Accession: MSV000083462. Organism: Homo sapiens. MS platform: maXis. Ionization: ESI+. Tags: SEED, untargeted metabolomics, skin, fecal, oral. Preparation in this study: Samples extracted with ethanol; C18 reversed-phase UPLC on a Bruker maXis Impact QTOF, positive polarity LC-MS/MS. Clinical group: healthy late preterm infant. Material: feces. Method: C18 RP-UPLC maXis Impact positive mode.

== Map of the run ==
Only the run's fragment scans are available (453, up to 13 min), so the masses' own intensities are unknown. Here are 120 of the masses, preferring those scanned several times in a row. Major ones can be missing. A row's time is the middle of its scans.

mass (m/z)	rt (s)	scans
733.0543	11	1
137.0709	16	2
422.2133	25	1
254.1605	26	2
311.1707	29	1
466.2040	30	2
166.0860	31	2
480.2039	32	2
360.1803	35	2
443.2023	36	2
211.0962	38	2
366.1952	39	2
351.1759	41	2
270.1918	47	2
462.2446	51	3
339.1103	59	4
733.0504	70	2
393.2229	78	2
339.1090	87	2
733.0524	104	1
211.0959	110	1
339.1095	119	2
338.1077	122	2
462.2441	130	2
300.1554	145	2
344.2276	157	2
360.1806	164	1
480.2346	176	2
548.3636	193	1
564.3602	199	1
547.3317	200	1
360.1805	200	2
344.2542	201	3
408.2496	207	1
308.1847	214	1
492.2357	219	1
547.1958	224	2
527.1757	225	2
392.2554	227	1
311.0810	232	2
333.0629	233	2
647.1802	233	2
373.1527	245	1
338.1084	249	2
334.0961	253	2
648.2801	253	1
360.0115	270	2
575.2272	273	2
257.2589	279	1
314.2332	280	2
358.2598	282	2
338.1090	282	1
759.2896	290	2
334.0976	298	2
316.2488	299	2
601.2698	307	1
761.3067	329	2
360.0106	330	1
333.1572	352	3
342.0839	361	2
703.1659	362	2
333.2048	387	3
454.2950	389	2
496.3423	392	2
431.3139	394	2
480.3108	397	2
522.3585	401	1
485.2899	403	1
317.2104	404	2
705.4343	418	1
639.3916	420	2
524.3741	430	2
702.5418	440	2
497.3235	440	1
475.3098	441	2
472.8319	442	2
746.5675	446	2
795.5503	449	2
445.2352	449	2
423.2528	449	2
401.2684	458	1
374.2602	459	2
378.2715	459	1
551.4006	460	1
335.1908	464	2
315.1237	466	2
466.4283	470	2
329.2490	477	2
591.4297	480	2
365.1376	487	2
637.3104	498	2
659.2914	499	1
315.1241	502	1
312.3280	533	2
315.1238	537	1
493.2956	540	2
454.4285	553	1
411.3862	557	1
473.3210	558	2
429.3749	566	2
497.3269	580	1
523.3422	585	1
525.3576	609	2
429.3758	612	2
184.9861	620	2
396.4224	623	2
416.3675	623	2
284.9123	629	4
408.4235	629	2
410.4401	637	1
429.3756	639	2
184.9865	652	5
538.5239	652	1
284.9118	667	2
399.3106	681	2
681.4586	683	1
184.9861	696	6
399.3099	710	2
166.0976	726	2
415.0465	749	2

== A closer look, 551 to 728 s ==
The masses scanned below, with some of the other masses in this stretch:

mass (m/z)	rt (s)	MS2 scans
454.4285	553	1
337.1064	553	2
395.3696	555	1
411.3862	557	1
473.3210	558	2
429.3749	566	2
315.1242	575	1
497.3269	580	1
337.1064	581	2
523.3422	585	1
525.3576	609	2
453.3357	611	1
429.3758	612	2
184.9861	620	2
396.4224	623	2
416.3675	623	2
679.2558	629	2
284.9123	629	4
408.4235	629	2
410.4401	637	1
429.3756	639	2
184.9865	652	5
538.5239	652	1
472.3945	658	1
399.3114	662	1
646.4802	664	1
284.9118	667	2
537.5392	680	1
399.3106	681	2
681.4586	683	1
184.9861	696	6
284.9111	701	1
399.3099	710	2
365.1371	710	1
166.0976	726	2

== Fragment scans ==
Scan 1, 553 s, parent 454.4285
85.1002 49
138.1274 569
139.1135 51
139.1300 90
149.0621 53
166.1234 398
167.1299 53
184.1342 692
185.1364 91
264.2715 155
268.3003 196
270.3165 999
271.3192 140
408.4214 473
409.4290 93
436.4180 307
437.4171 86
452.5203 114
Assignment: Tentatively 10-(octadecylamino)-10-oxodecanoic acid, CCCCCCCCCCCCCCCCCCNC(=O)CCCCCCCCC(=O)O or a related isomer (C28H55NO3, [M+H]+). Confidence 0.68. Likely class: Fatty Acyls.
Fragment ions:
85.1002 C6H13+
138.1274 C9H16N+
139.1135 C9H15O+
166.1234 C10H16NO+
184.1342 C10H18NO2+
264.2715 C18H34N+
268.3003 C18H38N+
270.3165 C18H40N+
408.4214 C27H54NO+ (loss of CH2O2)
436.4180 C28H54NO2+ (loss of H2O)

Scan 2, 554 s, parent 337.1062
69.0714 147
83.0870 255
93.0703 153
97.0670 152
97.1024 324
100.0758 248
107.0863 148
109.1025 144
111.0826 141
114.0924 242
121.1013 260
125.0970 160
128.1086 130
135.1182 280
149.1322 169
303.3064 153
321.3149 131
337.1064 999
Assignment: Best ion formula, uncertain: C18H18NaO5+. A better scan would help confirm this.

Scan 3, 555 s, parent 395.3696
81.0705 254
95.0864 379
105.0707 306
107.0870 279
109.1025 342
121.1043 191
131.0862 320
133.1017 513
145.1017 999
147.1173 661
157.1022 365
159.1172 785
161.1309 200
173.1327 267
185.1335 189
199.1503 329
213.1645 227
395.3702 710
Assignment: Ion C29H47+, likely [M+H-2H2O]+ of C29H50O2; structure open. Confidence 0.89. Likely class: Steroids and steroid derivatives.
Fragment ions:
81.0705 C6H9+
95.0864 C7H11+
105.0707 C8H9+
107.0870 C8H11+
109.1025 C8H13+
131.0862 C10H11+
133.1017 C10H13+
145.1017 C11H13+
147.1173 C11H15+
157.1022 C12H13+
159.1172 C12H15+
173.1327 C13H17+
185.1335 C14H17+
199.1503 C15H19+
213.1645 C16H21+
395.3702 C29H47+ (precursor)

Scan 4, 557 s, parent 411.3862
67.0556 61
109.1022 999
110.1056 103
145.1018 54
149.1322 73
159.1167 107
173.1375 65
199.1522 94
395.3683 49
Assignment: Ion C26H51O3+, likely [M+H]+ of C26H50O3; structure open. A better scan would help confirm this. Confidence 0.86.
Fragment ions:
67.0556 C5H7+
109.1022 C8H13+
145.1018 C11H13+
149.1322 C11H17+
159.1167 C12H15+

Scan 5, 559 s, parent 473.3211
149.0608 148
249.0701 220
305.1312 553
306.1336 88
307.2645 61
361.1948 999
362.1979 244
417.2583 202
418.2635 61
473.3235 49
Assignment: Ion C29H46O3P+, likely [M+H]+ of C29H45O3P; structure open. Confidence 0.94. Likely class: Benzene and substituted derivatives.
Chance of each structure for C29H45O3P [M+H]+:
CC(C)(C)c1ccc(OP(C)(=O)Oc2ccc(C(C)(C)C)cc2C(C)(C)C)c(C(C)(C)C)c1, p=25%
bis(2,4-ditert-butylphenyl) methyl phosphite, COP(Oc1ccc(C(C)(C)C)cc1C(C)(C)C)Oc1ccc(C(C)(C)C)cc1C(C)(C)C, p=14%
Cc1cc(C(C)(C)C)c(OP(O)Oc2ccc(C(C)(C)C)cc2C(C)(C)C)c(C(C)(C)C)c1, p=11%
none of these, p=50%
Fragment ions:
305.1312 C17H22O3P+
361.1948 C21H30O3P+
417.2583 C25H38O3P+ (loss of C4H8)
473.3235 C29H46O3P+ (precursor)

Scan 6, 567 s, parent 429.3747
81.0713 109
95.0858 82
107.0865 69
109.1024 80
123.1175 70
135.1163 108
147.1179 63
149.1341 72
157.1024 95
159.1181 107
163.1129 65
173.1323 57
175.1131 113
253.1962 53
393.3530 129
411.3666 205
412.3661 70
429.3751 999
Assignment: Tentatively CCC(CCC(C)C1CCC2C3C(=O)C=C4CC(O)CCC4(C)C3CCC12C)C(C)C or a related isomer (C29H48O2, [M+H]+). Confidence 0.50. Likely class: Steroids and steroid derivatives.
Chance of each structure for C29H48O2 [M+H]+:
CCC(CCC(C)C1CCC2C3C(=O)C=C4CC(O)CCC4(C)C3CCC12C)C(C)C, p=24%
6alpha-hydroxystigmast-4-en-3-one, CCC(CCC(C)C1CCC2C3CC(O)C4=CC(=O)CCC4(C)C3CCC12C)C(C)C, p=10%
CCC(CCC(C)C1CCC2C3C(C=O)=C4CC(O)CCC4(C)C3CCC12C)C(C)C, p=5%
none of these, p=61%
Fragment ions:
81.0713 C6H9+
95.0858 C7H11+
107.0865 C8H11+
109.1024 C8H13+
123.1175 C9H15+
135.1163 C10H15+
147.1179 C11H15+
149.1341 C11H17+
157.1024 C12H13+
159.1181 C12H15+
163.1129 C11H15O+
173.1323 C13H17+
175.1131 C12H15O+
393.3530 C29H45+ (loss of 2 H2O)
411.3666 C29H47O+ (loss of H2O)
429.3751 C29H49O2+ (precursor)

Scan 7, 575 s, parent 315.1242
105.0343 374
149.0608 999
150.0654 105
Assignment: [M+H]+ of C18H18O5; probably Diethylene glycol dibenzoate, O=C(OCCOCCOC(=O)c1ccccc1)c1ccccc1 or a near isomer. Confidence 0.89.
Chance of each structure for C18H18O5 [M+H]+:
Diethylene glycol dibenzoate, O=C(OCCOCCOC(=O)c1ccccc1)c1ccccc1, p=42%
none of these, p=58%
Fragment ions:
105.0343 C7H5O+
149.0608 C9H9O2+

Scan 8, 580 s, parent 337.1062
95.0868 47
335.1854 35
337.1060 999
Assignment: Best ion formula, uncertain: C18H18NaO5+. A better scan would help confirm this. Confidence 0.80.
Fragment ions:
95.0868 C7H11+
337.1060 C18H18NaO5+ (precursor)

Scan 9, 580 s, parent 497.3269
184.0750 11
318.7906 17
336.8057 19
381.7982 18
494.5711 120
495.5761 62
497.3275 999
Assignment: Composition C29H46NaO5+; not identified further. This ion alone may not settle the call.

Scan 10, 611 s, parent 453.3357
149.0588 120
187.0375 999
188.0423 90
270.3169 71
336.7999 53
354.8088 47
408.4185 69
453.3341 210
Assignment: Best ion formula, uncertain: C28H46NaO3+. Confidence 0.58.
Chance of each structure for C28H46O3 [M+Na]+:
Cc1c(O)cc2c(c1C=O)OC(C)(CCCC(C)CCCC(C)CCCC(C)C)CC2, p=11%
Cc1cc(O)c(C=O)c2c1OC(C)(CCCC(C)CCCC(C)CCCC(C)C)CC2, p=10%
CC(=O)c1c(O)ccc2c1OC(C)(CCCC(C)CCCC(C)CCCC(C)C)CC2, p=6%
CC(=O)c1cc2c(cc1O)OC(C)(CCCC(C)CCCC(C)CCCC(C)C)CC2, p=4%
none of these, p=69%
Fragment ions:
187.0375 C9H8NaO3+
453.3341 C28H46NaO3+ (precursor)

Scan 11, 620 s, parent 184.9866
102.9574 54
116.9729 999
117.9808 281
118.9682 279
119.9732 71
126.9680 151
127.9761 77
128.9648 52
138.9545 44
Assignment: Likely inorganic or metal-containing ion. Confidence 0.80.

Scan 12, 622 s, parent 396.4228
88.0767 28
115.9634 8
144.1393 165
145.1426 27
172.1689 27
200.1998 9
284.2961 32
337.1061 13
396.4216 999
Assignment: Best ion formula, uncertain: C26H54NO+. Confidence 0.73.
Chance of each structure for C26H53NO [M+H]+:
16-methyl-N-octylheptadecanamide, CCCCCCCCNC(=O)CCCCCCCCCCCCCCC(C)C, p=6%
N-octadecyloctanamide, CCCCCCCCCCCCCCCCCCNC(=O)CCCCCCC, p=6%
none of these, p=88%
Fragment ions:
88.0767 C4H10NO+
144.1393 C8H18NO+
172.1689 C10H22NO+
200.1998 C12H26NO+
284.2961 C18H38NO+
396.4216 C26H54NO+ (precursor)

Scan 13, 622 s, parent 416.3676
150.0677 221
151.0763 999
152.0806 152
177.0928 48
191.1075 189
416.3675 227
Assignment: Formula candidates: C24H51NO2P+ 0.27.

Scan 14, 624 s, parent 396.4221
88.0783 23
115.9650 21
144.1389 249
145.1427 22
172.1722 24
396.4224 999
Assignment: Composition C26H54NO+; not identified further. Confidence 0.92.
Chance of each structure for C26H53NO [M+H]+:
N-octadecyloctanamide, CCCCCCCCCCCCCCCCCCNC(=O)CCCCCCC, p=13%
CCCCCCCCCCCCCCCCCCNC(=O)C(CCC)CCC (in silico), p=4%
none of these, p=83%
Fragment ions:
144.1389 C8H18NO+
172.1722 C10H22NO+
396.4224 C26H54NO+ (precursor)

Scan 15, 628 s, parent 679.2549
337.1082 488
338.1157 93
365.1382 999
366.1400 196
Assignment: Formula candidates: C40H39O10+ 0.14.

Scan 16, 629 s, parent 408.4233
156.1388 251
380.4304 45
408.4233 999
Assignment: Tentatively N-pentyldocos-11-enamide, CCCCCCCCCCC=CCCCCCCCCCC(=O)NCCCCC or a related isomer (C27H53NO, [M+H]+). A better scan would help confirm this. Confidence 0.63.
Fragment ions:
156.1388 C9H18NO+
380.4304 C26H54N+ (loss of CO)
408.4233 C27H54NO+ (precursor)

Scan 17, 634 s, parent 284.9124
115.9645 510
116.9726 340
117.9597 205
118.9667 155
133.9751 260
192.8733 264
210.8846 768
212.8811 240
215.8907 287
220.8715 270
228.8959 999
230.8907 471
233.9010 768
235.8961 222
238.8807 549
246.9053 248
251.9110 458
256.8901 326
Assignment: Likely inorganic or metal-containing ion. Confidence 0.80.

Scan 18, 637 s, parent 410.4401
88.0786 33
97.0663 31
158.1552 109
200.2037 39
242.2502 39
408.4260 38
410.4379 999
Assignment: Tentatively N-octadecylnonanamide, CCCCCCCCCCCCCCCCCCNC(=O)CCCCCCCC or a related isomer (C27H55NO, [M+H]+). Confidence 0.68.
Fragment ions:
97.0663 C6H9O+
158.1552 C9H20NO+
200.2037 C12H26NO+
242.2502 C15H32NO+
410.4379 C27H56NO+ (precursor)

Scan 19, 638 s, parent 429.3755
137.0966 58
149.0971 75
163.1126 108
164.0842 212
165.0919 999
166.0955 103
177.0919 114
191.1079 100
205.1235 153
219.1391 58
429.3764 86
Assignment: Ion C29H49O2+, likely [M+H]+ of C29H48O2; structure open. Confidence 0.74. Likely class: Prenol lipids.
Fragment ions:
137.0966 C9H13O+
149.0971 C10H13O+
163.1126 C11H15O+
165.0919 C10H13O2+
177.0919 C11H13O2+
191.1079 C12H15O2+
205.1235 C13H17O2+
219.1391 C14H19O2+
429.3764 C29H49O2+ (precursor)

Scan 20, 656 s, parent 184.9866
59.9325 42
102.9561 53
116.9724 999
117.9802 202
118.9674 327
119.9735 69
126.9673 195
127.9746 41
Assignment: Likely inorganic or metal-containing ion. Confidence 0.80.

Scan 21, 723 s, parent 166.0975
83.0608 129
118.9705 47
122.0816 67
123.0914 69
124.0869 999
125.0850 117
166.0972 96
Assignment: Ion C8H12N3O+, likely [M+H]+ of C8H11N3O; structure open. Confidence 0.94. Likely class: Organonitrogen compounds.
Chance of each structure for C8H11N3O [M+H]+:
N-(4,6-dimethylpyrimidin-2-yl)acetamide, CC(=O)Nc1nc(C)cc(C)n1, p=5%
N-(2,5-dimethylpyrimidin-4-yl)acetamide, CC(=O)Nc1nc(C)ncc1C (in silico), p=5%
none of these, p=90%
Fragment ions:
83.0608 C4H7N2+ (loss of C4H5NO)
123.0914 C7H11N2+ (loss of HNCO)
124.0869 C6H10N3+ (loss of C2H2O)
166.0972 C8H12N3O+ (precursor)

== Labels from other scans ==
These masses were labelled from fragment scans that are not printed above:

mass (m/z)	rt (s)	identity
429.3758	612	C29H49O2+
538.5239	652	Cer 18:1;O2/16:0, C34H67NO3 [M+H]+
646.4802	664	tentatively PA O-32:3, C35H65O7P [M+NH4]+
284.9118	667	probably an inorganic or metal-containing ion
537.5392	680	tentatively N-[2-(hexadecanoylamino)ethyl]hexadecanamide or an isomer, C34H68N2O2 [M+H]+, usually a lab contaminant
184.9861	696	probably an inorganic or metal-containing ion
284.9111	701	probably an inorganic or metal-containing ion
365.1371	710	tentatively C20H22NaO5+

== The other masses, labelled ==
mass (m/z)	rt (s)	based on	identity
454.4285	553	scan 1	tentatively 10-(octadecylamino)-10-oxodecanoic acid or an isomer, C28H55NO3 [M+H]+, usually a lab contaminant
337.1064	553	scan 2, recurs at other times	tentatively C18H18NaO5+ (perhaps background, or a peak's tail)
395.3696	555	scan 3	probably C29H50O2 [M+H-2H2O]+
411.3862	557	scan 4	probably C26H50O3 [M+H]+
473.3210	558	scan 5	probably C29H45O3P [M+H]+
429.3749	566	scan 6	tentatively CCC(CCC(C)C1CCC2C3C(=O)C=C4CC(O)CCC4(C)C3CCC12C)C(C)C or an isomer, C29H48O2 [M+H]+
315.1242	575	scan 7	likely Diethylene glycol dibenzoate or an isomer, C18H18O5 [M+H]+, usually a lab contaminant
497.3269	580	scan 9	probably C29H46NaO5+
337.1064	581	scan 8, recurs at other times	tentatively C18H18NaO5+ (perhaps background, or a peak's tail)
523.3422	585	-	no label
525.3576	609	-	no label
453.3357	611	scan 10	tentatively C28H46NaO3+
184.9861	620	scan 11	probably an inorganic or metal-containing ion
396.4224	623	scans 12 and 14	tentatively C26H54NO+
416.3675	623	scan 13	no label
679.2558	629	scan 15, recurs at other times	no label (perhaps background, or a peak's tail)
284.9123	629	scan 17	probably an inorganic or metal-containing ion
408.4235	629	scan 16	tentatively N-pentyldocos-11-enamide or an isomer, C27H53NO [M+H]+, usually a lab contaminant
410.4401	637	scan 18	tentatively N-octadecylnonanamide or an isomer, C27H55NO [M+H]+
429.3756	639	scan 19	probably C29H48O2 [M+H]+
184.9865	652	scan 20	probably an inorganic or metal-containing ion
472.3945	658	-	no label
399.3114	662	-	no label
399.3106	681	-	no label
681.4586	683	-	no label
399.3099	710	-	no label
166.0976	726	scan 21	probably C8H11N3O [M+H]+